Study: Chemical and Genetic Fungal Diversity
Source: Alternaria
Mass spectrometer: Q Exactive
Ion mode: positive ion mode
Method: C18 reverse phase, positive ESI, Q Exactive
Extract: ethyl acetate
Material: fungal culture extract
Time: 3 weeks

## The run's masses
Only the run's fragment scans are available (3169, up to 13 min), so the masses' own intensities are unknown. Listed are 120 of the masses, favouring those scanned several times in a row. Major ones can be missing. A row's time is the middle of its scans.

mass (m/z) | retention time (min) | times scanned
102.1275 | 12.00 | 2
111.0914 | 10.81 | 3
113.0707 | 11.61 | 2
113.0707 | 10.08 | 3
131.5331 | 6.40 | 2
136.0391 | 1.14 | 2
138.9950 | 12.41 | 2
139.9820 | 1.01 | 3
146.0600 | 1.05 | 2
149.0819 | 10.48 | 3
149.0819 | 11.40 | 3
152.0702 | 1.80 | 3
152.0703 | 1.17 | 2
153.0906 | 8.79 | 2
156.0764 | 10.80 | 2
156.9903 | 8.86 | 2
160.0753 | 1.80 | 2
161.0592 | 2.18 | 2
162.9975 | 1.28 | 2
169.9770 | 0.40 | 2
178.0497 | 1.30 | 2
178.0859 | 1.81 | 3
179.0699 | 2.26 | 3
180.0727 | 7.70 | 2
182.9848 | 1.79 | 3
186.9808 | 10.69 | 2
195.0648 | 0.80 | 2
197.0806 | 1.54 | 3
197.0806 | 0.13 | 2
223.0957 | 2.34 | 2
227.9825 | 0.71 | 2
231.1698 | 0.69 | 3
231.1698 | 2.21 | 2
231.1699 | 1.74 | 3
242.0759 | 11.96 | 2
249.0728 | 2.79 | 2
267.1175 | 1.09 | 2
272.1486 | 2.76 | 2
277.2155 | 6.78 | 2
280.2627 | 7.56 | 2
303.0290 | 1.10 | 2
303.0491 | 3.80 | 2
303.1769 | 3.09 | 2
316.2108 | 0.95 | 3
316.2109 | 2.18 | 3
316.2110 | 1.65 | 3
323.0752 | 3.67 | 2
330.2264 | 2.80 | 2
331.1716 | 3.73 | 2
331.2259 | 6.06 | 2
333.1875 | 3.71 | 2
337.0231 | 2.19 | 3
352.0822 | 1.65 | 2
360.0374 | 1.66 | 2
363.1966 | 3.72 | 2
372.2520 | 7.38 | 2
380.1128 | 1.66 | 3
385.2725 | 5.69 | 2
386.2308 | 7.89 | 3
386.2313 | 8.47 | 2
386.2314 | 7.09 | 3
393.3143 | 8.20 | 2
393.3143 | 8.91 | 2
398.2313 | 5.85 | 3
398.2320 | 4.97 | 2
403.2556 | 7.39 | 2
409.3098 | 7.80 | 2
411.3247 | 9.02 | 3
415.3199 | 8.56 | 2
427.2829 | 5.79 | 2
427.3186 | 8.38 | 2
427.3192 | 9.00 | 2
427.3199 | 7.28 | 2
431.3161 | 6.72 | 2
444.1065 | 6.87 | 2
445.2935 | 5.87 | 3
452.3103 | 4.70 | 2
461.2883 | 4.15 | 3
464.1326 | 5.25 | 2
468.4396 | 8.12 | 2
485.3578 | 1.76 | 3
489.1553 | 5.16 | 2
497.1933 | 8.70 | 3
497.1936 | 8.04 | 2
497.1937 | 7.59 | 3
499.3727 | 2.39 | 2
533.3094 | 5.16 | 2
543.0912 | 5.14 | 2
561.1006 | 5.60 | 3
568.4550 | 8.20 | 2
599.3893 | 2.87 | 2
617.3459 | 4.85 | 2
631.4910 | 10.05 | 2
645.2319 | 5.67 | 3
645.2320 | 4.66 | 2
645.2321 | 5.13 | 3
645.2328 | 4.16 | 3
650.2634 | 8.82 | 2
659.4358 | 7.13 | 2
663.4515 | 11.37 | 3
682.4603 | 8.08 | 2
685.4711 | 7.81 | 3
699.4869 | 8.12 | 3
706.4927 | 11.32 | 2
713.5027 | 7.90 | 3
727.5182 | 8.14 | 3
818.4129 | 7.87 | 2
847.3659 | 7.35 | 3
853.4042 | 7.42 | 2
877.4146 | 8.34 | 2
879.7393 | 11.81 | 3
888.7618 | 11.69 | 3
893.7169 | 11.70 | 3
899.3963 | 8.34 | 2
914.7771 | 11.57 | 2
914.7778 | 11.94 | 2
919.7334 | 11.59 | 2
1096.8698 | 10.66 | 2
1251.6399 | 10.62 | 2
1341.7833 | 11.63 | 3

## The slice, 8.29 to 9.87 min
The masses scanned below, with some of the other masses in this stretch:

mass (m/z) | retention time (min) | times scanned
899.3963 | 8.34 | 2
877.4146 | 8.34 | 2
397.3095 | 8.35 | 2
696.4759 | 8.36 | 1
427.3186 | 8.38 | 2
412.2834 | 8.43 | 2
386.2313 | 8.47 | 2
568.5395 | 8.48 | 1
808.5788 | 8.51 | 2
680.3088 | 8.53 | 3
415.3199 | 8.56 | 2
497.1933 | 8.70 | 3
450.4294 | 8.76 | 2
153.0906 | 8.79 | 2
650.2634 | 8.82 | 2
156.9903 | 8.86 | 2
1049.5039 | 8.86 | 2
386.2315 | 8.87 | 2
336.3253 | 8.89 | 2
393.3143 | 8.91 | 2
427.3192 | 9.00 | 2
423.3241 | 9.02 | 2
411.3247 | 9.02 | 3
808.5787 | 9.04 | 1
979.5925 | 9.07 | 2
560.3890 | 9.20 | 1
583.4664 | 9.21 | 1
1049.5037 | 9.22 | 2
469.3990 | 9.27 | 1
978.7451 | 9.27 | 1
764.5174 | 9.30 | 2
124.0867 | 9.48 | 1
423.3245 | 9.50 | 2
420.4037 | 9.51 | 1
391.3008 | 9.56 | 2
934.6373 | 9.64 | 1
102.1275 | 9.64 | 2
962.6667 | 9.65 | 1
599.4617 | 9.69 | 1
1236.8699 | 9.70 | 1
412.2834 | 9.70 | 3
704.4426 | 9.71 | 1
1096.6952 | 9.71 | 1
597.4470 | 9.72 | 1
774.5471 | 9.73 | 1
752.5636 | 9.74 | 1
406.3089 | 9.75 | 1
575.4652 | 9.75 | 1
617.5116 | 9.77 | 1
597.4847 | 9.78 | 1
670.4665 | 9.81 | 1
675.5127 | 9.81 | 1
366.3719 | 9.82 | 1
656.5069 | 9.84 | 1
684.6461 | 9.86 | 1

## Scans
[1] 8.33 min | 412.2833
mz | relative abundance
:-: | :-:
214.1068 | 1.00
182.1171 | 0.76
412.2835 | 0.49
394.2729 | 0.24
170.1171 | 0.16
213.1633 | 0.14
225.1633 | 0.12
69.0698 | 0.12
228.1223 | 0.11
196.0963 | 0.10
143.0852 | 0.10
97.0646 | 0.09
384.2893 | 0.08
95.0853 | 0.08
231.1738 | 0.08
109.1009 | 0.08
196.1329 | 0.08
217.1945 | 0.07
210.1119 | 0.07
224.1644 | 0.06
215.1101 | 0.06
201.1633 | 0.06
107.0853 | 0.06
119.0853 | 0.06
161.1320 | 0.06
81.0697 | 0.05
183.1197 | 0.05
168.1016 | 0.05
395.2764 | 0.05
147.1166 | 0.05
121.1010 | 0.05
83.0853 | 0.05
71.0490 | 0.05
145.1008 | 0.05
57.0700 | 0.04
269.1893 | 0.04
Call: Ion formula C26H38NO3+; adduct and structure open. Confidence 0.99. Likely class: Prenol lipids.
Assigned peaks:
- 57.0700 = C4H9+
- 69.0698 = C5H9+
- 71.0490 = C4H7O+
- 81.0697 = C6H9+
- 83.0853 = C6H11+
- 95.0853 = C7H11+
- 97.0646 = C6H9O+
- 107.0853 = C8H11+
- 109.1009 = C8H13+
- 119.0853 = C9H11+
- 121.1010 = C9H13+
- 143.0852 = C11H11+
- 145.1008 = C11H13+
- 147.1166 = C11H15+
- 161.1320 = C12H17+
- 168.1016 = C9H14NO2+
- 170.1171 = C9H16NO2+
- 182.1171 = C10H16NO2+
- 196.0963 = C10H14NO3+
- 196.1329 = C11H18NO2+
- 201.1633 = C15H21+
- 210.1119 = C11H16NO3+
- 213.1633 = C16H21+
- 217.1945 = C16H25+
- 224.1644 = C13H22NO2+
- 225.1633 = C17H21+
- 231.1738 = C16H23O+
- 269.1893 = C19H25O+
- 384.2893 = C25H38NO2+ (loss of CO)
- 394.2729 = C26H36NO2+ (loss of H2O)
- 412.2835 = C26H38NO3+ precursor

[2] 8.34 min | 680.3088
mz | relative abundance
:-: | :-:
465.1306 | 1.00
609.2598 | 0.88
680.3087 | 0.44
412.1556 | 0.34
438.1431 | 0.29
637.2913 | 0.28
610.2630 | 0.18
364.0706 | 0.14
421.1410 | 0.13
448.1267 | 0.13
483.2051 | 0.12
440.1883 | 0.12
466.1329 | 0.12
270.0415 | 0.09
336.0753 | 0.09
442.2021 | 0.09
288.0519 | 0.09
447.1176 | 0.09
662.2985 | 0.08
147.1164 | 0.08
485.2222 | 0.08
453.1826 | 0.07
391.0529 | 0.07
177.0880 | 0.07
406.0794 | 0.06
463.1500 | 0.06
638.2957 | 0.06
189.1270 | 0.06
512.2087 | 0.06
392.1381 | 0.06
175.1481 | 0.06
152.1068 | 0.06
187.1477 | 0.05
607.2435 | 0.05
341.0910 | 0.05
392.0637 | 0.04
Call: Fragments with one fitting formula: 152.1068 C9H14NO+, 147.1164 C11H15+. No confident formula. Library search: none.

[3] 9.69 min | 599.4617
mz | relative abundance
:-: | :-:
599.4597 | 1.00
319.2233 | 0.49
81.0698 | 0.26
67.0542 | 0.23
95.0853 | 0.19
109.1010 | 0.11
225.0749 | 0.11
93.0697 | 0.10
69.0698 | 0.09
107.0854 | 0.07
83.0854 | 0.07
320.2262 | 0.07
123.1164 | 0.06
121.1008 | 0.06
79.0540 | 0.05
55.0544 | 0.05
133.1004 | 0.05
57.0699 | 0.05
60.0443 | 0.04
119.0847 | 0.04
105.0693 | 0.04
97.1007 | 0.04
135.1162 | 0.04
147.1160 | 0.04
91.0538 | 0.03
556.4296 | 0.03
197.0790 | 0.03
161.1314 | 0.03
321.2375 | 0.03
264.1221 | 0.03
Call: Tentative composition C36H64NaO5+.
Assigned peaks:
- 55.0544 = C4H7+
- 57.0699 = C4H9+
- 67.0542 = C5H7+
- 69.0698 = C5H9+
- 79.0540 = C6H7+
- 81.0698 = C6H9+
- 83.0854 = C6H11+
- 91.0538 = C7H7+
- 93.0697 = C7H9+
- 95.0853 = C7H11+
- 97.1007 = C7H13+
- 105.0693 = C8H9+
- 107.0854 = C8H11+
- 109.1010 = C8H13+
- 119.0847 = C9H11+
- 121.1008 = C9H13+
- 123.1164 = C9H15+
- 133.1004 = C10H13+
- 135.1162 = C10H15+
- 147.1160 = C11H15+
- 161.1314 = C12H17+
- 225.0749 = C11H13O5+
- 319.2233 = C18H32NaO3+
- 599.4597 = C36H64NaO5+ precursor

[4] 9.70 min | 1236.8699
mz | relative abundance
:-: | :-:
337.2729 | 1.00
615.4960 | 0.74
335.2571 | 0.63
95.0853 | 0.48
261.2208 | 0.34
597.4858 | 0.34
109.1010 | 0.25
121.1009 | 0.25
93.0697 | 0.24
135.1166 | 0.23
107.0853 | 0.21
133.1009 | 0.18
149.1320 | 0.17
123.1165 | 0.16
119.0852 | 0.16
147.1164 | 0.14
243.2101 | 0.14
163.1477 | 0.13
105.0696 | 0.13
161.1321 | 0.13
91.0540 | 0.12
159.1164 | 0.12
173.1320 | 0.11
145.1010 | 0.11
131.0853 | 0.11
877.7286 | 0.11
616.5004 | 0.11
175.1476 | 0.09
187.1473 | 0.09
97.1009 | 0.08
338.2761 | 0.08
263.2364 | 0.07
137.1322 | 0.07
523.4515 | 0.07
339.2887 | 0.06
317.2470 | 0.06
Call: Fragments with one fitting formula: 173.1320 C13H17+, 163.1477 C12H19+, 161.1321 C12H17+, 159.1164 C12H15+, 149.1320 C11H17+, 147.1164 C11H15+, 145.1010 C11H13+, 137.1322 C10H17+, 135.1166 C10H15+, 133.1009 C10H13+, 131.0853 C10H11+, 123.1165 C9H15+, 121.1009 C9H13+, 119.0852 C9H11+, 109.1010 C8H13+, 107.0853 C8H11+, 105.0696 C8H9+, 97.1009 C7H13+, 95.0853 C7H11+, 93.0697 C7H9+, 91.0540 C7H7+. No confident formula. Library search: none.

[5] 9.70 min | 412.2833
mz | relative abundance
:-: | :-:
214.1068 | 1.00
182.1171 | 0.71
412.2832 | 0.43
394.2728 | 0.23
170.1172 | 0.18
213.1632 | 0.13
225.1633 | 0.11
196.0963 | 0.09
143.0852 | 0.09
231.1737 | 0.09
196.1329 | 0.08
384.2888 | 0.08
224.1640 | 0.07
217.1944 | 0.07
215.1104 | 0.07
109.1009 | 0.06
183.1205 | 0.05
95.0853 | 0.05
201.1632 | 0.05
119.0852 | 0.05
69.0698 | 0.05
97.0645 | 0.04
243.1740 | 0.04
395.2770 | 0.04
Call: Ion formula C26H38NO3+; adduct and structure open. Confidence 0.99. Likely class: Prenol lipids.
Assigned peaks:
- 69.0698 = C5H9+
- 95.0853 = C7H11+
- 97.0645 = C6H9O+
- 109.1009 = C8H13+
- 119.0852 = C9H11+
- 143.0852 = C11H11+
- 170.1172 = C9H16NO2+
- 182.1171 = C10H16NO2+
- 196.0963 = C10H14NO3+
- 196.1329 = C11H18NO2+
- 201.1632 = C15H21+
- 213.1632 = C16H21+
- 217.1944 = C16H25+
- 224.1640 = C13H22NO2+
- 225.1633 = C17H21+
- 231.1737 = C16H23O+
- 243.1740 = C17H23O+
- 384.2888 = C25H38NO2+ (loss of CO)
- 394.2728 = C26H36NO2+ (loss of H2O)
- 412.2832 = C26H38NO3+ precursor

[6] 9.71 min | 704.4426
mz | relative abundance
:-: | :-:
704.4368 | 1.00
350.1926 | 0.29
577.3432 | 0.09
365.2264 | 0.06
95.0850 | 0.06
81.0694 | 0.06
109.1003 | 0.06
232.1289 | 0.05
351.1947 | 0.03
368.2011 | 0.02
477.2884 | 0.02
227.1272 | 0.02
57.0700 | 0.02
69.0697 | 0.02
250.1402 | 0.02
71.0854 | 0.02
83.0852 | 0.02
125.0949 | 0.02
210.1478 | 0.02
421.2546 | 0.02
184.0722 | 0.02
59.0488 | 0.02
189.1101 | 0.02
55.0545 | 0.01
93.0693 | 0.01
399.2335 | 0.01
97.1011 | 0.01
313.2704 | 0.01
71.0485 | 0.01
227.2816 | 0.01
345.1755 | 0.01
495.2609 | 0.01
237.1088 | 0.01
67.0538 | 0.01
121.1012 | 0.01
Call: Fragments with one fitting formula: 95.0850 C7H11+, 93.0693 C7H9+, 83.0852 C6H11+, 81.0694 C6H9+, 71.0854 C5H11+, 69.0697 C5H9+, 59.0488 C3H7O+, 57.0700 C4H9+, 55.0545 C4H7+. Ranked ion formulas (unconfirmed): C36H63N3NaO9+, score 0.10. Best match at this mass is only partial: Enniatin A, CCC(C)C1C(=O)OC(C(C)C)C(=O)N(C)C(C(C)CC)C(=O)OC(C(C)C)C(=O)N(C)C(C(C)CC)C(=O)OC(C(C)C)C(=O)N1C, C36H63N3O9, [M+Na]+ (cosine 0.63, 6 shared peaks).

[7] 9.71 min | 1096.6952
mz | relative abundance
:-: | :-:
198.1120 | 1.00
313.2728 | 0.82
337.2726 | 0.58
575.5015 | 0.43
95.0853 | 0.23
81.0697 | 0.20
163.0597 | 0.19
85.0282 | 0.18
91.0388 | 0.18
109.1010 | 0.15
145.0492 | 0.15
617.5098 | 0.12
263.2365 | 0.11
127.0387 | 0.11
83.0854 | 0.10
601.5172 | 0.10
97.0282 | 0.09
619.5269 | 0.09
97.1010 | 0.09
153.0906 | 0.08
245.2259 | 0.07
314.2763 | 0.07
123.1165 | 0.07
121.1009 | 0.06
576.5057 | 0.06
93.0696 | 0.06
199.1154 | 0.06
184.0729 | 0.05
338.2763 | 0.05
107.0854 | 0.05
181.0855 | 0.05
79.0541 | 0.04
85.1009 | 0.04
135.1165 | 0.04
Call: Fragments with one fitting formula: 163.0597 C6H11O5+, 145.0492 C6H9O4+, 127.0387 C6H7O3+, 123.1165 C9H15+, 121.1009 C9H13+, 109.1010 C8H13+, 107.0854 C8H11+, 97.1010 C7H13+, 97.0282 C5H5O2+, 95.0853 C7H11+, 93.0696 C7H9+, 91.0388 C3H7O3+, 85.0282 C4H5O2+, 83.0854 C6H11+, 81.0697 C6H9+. Commonly read as 163.0597 (hexose oxonium), though other structures fit. No confident formula. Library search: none.

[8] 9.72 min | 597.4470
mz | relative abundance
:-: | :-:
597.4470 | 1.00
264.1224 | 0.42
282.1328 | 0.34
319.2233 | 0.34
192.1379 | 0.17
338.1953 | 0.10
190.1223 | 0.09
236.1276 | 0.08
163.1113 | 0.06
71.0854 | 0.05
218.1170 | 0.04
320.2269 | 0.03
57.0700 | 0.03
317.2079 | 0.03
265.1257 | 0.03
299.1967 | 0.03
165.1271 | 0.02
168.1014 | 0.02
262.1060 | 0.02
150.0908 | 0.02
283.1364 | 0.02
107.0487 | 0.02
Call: Tentative composition C36H62NaO5+.

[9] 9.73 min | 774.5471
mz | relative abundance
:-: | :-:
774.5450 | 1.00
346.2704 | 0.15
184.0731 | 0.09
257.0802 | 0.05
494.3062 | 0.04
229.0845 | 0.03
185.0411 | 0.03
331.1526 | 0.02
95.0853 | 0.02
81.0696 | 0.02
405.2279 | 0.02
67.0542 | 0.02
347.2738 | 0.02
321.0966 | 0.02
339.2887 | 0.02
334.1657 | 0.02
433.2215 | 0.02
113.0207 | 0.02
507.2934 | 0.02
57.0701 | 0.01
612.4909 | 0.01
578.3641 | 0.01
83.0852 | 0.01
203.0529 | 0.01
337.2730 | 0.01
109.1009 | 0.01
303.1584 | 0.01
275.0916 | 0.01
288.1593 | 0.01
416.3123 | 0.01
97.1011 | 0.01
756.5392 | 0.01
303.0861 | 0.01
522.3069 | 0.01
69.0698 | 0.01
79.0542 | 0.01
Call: Fragments with one fitting formula: 109.1009 C8H13+, 97.1011 C7H13+, 95.0853 C7H11+, 83.0852 C6H11+, 81.0696 C6H9+, 67.0542 C5H7+, 57.0701 C4H9+. No confident formula. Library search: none.

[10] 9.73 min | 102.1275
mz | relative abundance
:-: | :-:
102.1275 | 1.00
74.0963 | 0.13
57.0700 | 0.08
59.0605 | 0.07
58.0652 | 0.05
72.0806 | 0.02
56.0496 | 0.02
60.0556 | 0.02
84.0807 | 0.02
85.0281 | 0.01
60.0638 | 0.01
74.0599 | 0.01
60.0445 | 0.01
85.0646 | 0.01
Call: [M+H]+ of C6H15N; best candidate, uncertain: Triethylamine, CCN(CC)CC. Confidence 0.61. Likely class: Organonitrogen compounds.
Structure candidates for C6H15N [M+H]+, most likely first:
- Triethylamine, CCN(CC)CC, p=0.61
- N,N-dimethylbutylamine, CCCCN(C)C, p=0.04
- hexylamine, CCCCCCN, p=0.03
- something else, p=0.32
Assigned peaks:
- 57.0700 = C4H9+ (loss of C2H7N)
- 58.0652 = C3H8N+ (loss of C3H8)
- 72.0806 = C4H10N+ (loss of C2H6)
- 74.0963 = C4H12N+ (loss of C2H4)
- 102.1275 = C6H16N+ precursor

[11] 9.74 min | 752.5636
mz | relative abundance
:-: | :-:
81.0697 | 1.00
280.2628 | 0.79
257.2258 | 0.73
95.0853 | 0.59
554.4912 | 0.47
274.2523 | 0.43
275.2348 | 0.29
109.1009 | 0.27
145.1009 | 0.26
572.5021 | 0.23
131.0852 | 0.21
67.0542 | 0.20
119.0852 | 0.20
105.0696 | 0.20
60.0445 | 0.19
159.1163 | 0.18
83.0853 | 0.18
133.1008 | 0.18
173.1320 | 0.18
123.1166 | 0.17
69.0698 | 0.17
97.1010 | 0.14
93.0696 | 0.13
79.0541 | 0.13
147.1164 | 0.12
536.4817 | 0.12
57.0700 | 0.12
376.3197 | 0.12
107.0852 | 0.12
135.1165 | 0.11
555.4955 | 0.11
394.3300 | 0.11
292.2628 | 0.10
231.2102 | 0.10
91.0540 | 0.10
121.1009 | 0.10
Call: Likely the lipid HexCer 37:4;O3 (C43H77NO9, [M+H]+). Confidence 0.73.
Assigned peaks:
- 57.0700 = C4H9+
- 60.0445 = C2H6NO+
- 67.0542 = C5H7+
- 69.0698 = C5H9+
- 79.0541 = C6H7+
- 81.0697 = C6H9+
- 83.0853 = C6H11+
- 91.0540 = C7H7+
- 93.0696 = C7H9+
- 95.0853 = C7H11+
- 97.1010 = C7H13+
- 105.0696 = C8H9+
- 107.0852 = C8H11+
- 109.1009 = C8H13+
- 119.0852 = C9H11+
- 121.1009 = C9H13+
- 123.1166 = C9H15+
- 131.0852 = C10H11+
- 133.1008 = C10H13+
- 135.1165 = C10H15+
- 145.1009 = C11H13+
- 147.1164 = C11H15+
- 159.1163 = C12H15+
- 173.1320 = C13H17+
- 231.2102 = C17H27+
- 257.2258 = C19H29+
- 274.2523 = C19H32N+
- 280.2628 = C18H34NO+
- 292.2628 = C19H34NO+
- 376.3197 = C24H42NO2+
- 394.3300 = C24H44NO3+
- 554.4912 = C37H64NO2+
- 572.5021 = C37H66NO3+

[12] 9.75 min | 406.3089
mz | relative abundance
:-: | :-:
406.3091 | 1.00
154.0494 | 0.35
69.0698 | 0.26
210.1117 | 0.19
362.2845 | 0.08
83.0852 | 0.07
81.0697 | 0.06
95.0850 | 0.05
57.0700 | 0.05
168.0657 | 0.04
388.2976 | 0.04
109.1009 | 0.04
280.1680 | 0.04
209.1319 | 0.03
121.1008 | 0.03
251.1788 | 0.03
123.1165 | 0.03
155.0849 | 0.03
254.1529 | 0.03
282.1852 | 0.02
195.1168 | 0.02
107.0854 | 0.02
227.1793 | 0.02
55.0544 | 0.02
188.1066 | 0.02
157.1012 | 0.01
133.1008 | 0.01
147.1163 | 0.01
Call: Tentative composition C28H40NO+. Another ion of the same compound would help confirm this. Confidence 0.71.
Assigned peaks:
- 55.0544 = C4H7+
- 57.0700 = C4H9+
- 69.0698 = C5H9+
- 81.0697 = C6H9+
- 83.0852 = C6H11+
- 95.0850 = C7H11+
- 107.0854 = C8H11+
- 109.1009 = C8H13+
- 121.1008 = C9H13+
- 123.1165 = C9H15+
- 133.1008 = C10H13+
- 147.1163 = C11H15+
- 155.0849 = C12H11+
- 157.1012 = C12H13+
- 188.1066 = C12H14NO+
- 195.1168 = C15H15+
- 209.1319 = C16H17+
- 227.1793 = C17H23+
- 251.1788 = C19H23+
- 254.1529 = C17H20NO+
- 280.1680 = C19H22NO+
- 282.1852 = C19H24NO+
- 362.2845 = C26H36N+ (loss of C2H4O)
- 388.2976 = C28H38N+ (loss of H2O)
- 406.3091 = C28H40NO+ precursor

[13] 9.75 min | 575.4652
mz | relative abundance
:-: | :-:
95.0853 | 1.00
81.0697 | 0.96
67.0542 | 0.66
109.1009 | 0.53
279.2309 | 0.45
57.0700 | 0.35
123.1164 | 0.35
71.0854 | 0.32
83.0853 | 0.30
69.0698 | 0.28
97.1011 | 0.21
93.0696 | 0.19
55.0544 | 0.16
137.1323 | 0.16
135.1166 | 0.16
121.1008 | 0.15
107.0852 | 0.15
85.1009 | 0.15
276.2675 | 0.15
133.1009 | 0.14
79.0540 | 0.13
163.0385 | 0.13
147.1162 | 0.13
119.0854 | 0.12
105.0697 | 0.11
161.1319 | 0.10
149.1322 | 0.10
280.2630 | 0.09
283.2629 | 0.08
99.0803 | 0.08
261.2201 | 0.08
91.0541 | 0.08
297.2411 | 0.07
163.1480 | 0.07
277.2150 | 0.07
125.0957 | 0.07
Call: Tentative composition C36H63O5+. Confidence 0.86. Likely class: Glycerolipids.
Assigned peaks:
- 55.0544 = C4H7+
- 57.0700 = C4H9+
- 67.0542 = C5H7+
- 69.0698 = C5H9+
- 71.0854 = C5H11+
- 79.0540 = C6H7+
- 81.0697 = C6H9+
- 83.0853 = C6H11+
- 85.1009 = C6H13+
- 91.0541 = C7H7+
- 93.0696 = C7H9+
- 95.0853 = C7H11+
- 97.1011 = C7H13+
- 99.0803 = C6H11O+
- 105.0697 = C8H9+
- 107.0852 = C8H11+
- 109.1009 = C8H13+
- 119.0854 = C9H11+
- 121.1008 = C9H13+
- 123.1164 = C9H15+
- 125.0957 = C8H13O+
- 133.1009 = C10H13+
- 135.1166 = C10H15+
- 137.1323 = C10H17+
- 147.1162 = C11H15+
- 149.1322 = C11H17+
- 161.1319 = C12H17+
- 163.0385 = C9H7O3+
- 163.1480 = C12H19+
- 261.2201 = C18H29O+
- 277.2150 = C18H29O2+
- 279.2309 = C18H31O2+
- 283.2629 = C18H35O2+
- 297.2411 = C18H33O3+

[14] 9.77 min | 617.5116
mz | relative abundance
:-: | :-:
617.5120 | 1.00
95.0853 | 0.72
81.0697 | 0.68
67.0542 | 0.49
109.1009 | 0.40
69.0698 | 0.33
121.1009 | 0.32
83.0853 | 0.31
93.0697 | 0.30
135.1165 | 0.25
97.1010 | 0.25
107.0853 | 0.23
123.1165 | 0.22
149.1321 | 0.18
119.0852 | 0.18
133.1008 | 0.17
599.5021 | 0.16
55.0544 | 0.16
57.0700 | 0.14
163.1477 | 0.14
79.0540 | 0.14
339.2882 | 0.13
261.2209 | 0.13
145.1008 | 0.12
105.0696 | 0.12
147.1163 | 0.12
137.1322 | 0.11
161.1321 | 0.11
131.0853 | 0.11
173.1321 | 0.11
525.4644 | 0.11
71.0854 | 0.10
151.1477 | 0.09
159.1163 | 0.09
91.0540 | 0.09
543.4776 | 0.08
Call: Tentative composition C39H69O5+. Confidence 0.70.
Assigned peaks:
- 55.0544 = C4H7+
- 57.0700 = C4H9+
- 67.0542 = C5H7+
- 69.0698 = C5H9+
- 71.0854 = C5H11+
- 79.0540 = C6H7+
- 81.0697 = C6H9+
- 83.0853 = C6H11+
- 91.0540 = C7H7+
- 93.0697 = C7H9+
- 95.0853 = C7H11+
- 97.1010 = C7H13+
- 105.0696 = C8H9+
- 107.0853 = C8H11+
- 109.1009 = C8H13+
- 119.0852 = C9H11+
- 121.1009 = C9H13+
- 123.1165 = C9H15+
- 131.0853 = C10H11+
- 133.1008 = C10H13+
- 135.1165 = C10H15+
- 137.1322 = C10H17+
- 145.1008 = C11H13+
- 147.1163 = C11H15+
- 149.1321 = C11H17+
- 151.1477 = C11H19+
- 159.1163 = C12H15+
- 161.1321 = C12H17+
- 163.1477 = C12H19+
- 173.1321 = C13H17+
- 261.2209 = C18H29O+
- 339.2882 = C21H39O3+
- 525.4644 = C36H61O2+ (loss of C3H8O3)
- 543.4776 = C36H63O3+ (loss of C3H6O2)
- 599.5021 = C39H67O4+ (loss of H2O)
- 617.5120 = C39H69O5+ precursor

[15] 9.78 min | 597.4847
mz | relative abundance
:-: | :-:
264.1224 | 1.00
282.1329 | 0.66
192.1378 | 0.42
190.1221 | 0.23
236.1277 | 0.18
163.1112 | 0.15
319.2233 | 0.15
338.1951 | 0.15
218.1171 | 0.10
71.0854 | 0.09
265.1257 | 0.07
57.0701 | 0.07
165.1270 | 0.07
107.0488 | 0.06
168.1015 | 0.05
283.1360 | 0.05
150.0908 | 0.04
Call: Tentative composition C39H65O4+. A better scan would help confirm this. Much of the strong signal is not assigned to this ion.

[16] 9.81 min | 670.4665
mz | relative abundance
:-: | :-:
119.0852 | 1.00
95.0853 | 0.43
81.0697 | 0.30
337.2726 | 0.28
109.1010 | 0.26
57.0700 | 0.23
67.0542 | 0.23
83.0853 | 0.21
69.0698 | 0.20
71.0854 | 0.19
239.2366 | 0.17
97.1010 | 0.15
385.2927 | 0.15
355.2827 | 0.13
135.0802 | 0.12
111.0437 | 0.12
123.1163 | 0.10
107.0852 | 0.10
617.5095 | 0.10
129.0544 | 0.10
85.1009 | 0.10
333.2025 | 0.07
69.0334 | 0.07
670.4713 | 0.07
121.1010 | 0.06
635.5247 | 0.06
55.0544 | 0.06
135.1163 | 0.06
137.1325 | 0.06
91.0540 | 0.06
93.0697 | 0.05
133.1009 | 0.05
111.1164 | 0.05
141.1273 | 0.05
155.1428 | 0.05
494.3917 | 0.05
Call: Ion C40H64NO7+, likely [M+NH4]+ of C40H60O7; structure open. A better scan would help confirm this. Confidence 0.72.
Assigned peaks:
- 55.0544 = C4H7+
- 57.0700 = C4H9+
- 67.0542 = C5H7+
- 69.0334 = C4H5O+
- 69.0698 = C5H9+
- 71.0854 = C5H11+
- 81.0697 = C6H9+
- 83.0853 = C6H11+
- 85.1009 = C6H13+
- 91.0540 = C7H7+
- 93.0697 = C7H9+
- 95.0853 = C7H11+
- 97.1010 = C7H13+
- 107.0852 = C8H11+
- 109.1010 = C8H13+
- 111.0437 = C6H7O2+
- 111.1164 = C8H15+
- 119.0852 = C9H11+
- 121.1010 = C9H13+
- 123.1163 = C9H15+
- 129.0544 = C6H9O3+
- 133.1009 = C10H13+
- 135.0802 = C9H11O+
- 135.1163 = C10H15+
- 137.1325 = C10H17+
- 141.1273 = C9H17O+
- 155.1428 = C10H19O+
- 239.2366 = C16H31O+
- 337.2726 = C21H37O3+
- 355.2827 = C21H39O4+
- 385.2927 = C22H41O5+
- 670.4713 = C40H64NO7+ precursor

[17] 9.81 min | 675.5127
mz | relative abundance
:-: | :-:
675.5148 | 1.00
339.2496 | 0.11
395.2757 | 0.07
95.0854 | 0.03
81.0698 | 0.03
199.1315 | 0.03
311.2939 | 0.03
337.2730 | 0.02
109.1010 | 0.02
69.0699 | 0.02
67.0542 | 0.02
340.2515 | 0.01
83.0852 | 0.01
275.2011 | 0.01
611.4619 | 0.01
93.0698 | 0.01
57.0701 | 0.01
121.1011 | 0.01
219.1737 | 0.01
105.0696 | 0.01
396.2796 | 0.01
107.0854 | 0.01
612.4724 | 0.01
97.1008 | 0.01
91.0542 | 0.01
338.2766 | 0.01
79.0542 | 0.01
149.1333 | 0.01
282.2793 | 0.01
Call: Tentative composition C39H72NaO7+.
Assigned peaks:
- 57.0701 = C4H9+
- 67.0542 = C5H7+
- 69.0699 = C5H9+
- 79.0542 = C6H7+
- 81.0698 = C6H9+
- 83.0852 = C6H11+
- 91.0542 = C7H7+
- 93.0698 = C7H9+
- 95.0854 = C7H11+
- 97.1008 = C7H13+
- 105.0696 = C8H9+
- 107.0854 = C8H11+
- 109.1010 = C8H13+
- 121.1011 = C9H13+
- 199.1315 = C11H19O3+
- 219.1737 = C15H23O+
- 311.2939 = C20H39O2+
- 337.2730 = C21H37O3+
- 339.2496 = C18H36NaO4+
- 395.2757 = C21H40NaO5+
- 675.5148 = C39H72NaO7+ precursor

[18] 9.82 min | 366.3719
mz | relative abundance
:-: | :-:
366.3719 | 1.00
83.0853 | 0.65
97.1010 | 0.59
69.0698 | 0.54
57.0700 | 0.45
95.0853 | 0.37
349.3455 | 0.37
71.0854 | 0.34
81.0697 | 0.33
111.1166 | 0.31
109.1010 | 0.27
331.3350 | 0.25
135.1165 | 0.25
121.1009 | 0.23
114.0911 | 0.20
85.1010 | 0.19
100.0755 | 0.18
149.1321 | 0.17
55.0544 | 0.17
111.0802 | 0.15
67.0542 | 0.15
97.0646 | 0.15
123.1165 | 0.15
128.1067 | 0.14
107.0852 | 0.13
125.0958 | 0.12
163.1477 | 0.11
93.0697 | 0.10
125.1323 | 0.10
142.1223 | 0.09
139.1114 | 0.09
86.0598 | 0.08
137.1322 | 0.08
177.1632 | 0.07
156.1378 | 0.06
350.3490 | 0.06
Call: Ion C24H48NO+, likely [M+H]+ of C24H47NO; structure open. Confidence 0.95. Likely class: Fatty Acyls.
Assigned peaks:
- 55.0544 = C4H7+
- 57.0700 = C4H9+
- 67.0542 = C5H7+
- 69.0698 = C5H9+
- 71.0854 = C5H11+
- 81.0697 = C6H9+
- 83.0853 = C6H11+
- 85.1010 = C6H13+
- 86.0598 = C4H8NO+
- 93.0697 = C7H9+
- 95.0853 = C7H11+
- 97.0646 = C6H9O+
- 97.1010 = C7H13+
- 100.0755 = C5H10NO+
- 107.0852 = C8H11+
- 109.1010 = C8H13+
- 111.0802 = C7H11O+
- 111.1166 = C8H15+
- 114.0911 = C6H12NO+
- 121.1009 = C9H13+
- 123.1165 = C9H15+
- 125.0958 = C8H13O+
- 125.1323 = C9H17+
- 128.1067 = C7H14NO+
- 135.1165 = C10H15+
- 137.1322 = C10H17+
- 139.1114 = C9H15O+
- 142.1223 = C8H16NO+
- 149.1321 = C11H17+
- 156.1378 = C9H18NO+
- 163.1477 = C12H19+
- 177.1632 = C13H21+
- 331.3350 = C24H43+ (loss of H2O + NH3)
- 349.3455 = C24H45O+ (loss of NH3)
- 366.3719 = C24H48NO+ precursor

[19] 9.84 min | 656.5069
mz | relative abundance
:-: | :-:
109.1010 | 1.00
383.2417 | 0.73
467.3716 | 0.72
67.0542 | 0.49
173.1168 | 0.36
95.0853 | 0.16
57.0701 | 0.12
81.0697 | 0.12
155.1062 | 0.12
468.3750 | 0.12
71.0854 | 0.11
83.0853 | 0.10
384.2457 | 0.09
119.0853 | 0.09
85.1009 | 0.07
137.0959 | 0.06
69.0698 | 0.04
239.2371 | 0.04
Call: Ion C37H70NO8+, likely [M+NH4]+ of C37H66O8; structure open. Confidence 0.93. Likely class: Glycerolipids.
Assigned peaks:
- 57.0701 = C4H9+
- 67.0542 = C5H7+
- 69.0698 = C5H9+
- 71.0854 = C5H11+
- 81.0697 = C6H9+
- 83.0853 = C6H11+
- 85.1009 = C6H13+
- 95.0853 = C7H11+
- 109.1010 = C8H13+
- 119.0853 = C9H11+
- 137.0959 = C9H13O+
- 155.1062 = C9H15O2+
- 173.1168 = C9H17O3+
- 239.2371 = C16H31O+
- 383.2417 = C21H35O6+
- 467.3716 = C28H51O5+

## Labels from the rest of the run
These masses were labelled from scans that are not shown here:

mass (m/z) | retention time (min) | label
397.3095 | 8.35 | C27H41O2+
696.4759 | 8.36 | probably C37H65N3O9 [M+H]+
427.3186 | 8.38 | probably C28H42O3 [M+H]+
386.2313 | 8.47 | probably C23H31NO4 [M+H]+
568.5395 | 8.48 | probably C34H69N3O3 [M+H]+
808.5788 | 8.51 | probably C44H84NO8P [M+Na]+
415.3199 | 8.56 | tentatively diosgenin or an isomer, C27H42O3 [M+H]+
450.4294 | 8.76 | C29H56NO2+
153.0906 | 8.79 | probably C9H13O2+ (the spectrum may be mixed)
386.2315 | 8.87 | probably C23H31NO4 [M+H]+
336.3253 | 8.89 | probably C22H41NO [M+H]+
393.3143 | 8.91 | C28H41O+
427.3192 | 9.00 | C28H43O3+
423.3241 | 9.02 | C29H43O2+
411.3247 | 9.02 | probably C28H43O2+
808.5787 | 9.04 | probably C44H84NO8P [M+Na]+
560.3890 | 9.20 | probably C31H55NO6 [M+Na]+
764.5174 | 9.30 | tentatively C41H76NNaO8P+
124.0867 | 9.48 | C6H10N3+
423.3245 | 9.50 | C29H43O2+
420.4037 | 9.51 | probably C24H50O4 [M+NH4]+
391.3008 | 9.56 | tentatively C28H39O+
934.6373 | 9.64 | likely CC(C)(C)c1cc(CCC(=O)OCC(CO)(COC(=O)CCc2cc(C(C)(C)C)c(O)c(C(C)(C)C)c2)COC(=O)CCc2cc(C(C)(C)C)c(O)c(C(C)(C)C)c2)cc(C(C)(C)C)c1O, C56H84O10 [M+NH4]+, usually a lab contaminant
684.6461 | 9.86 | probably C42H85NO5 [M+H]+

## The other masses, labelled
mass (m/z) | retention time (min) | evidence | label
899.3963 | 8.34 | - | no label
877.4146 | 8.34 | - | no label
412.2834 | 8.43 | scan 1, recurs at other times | C26H38NO3+ (perhaps background, or a peak's tail)
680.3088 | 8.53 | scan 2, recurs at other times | no label (perhaps background, or a peak's tail)
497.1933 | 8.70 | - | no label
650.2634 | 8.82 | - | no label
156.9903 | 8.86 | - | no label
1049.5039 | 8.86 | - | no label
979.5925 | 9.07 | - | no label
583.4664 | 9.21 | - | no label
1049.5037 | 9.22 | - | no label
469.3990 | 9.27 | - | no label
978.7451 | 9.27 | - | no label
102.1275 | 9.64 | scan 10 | tentatively Triethylamine, C6H15N [M+H]+, usually a lab contaminant
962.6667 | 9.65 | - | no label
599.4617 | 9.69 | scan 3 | tentatively C36H64NaO5+
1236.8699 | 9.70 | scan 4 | no label
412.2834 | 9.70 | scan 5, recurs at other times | C26H38NO3+ (perhaps background, or a peak's tail)
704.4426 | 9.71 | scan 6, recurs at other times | no label (perhaps background, or a peak's tail)
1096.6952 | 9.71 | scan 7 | no label
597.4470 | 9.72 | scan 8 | tentatively C36H62NaO5+
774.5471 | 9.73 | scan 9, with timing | probably [M+Na]+ of the molecule that gives 752.5636 (likely HexCer 37:4;O3)
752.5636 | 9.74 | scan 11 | likely HexCer 37:4;O3, C43H77NO9 [M+H]+
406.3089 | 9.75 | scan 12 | tentatively C28H40NO+
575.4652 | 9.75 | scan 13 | tentatively C36H63O5+
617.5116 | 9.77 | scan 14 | tentatively C39H69O5+
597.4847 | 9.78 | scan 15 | tentatively C39H65O4+ (the spectrum may be mixed)
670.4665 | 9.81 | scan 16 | probably C40H60O7 [M+NH4]+
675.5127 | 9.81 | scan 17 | tentatively C39H72NaO7+
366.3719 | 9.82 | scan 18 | probably C24H47NO [M+H]+
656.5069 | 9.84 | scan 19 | probably C37H66O8 [M+NH4]+

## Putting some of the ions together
- At 9.74 min, 2 masses probably come from one molecule, likely HexCer 37:4;O3 (C43H77NO9): 752.5636 [M+H]+ and 774.5471 [M+Na]+.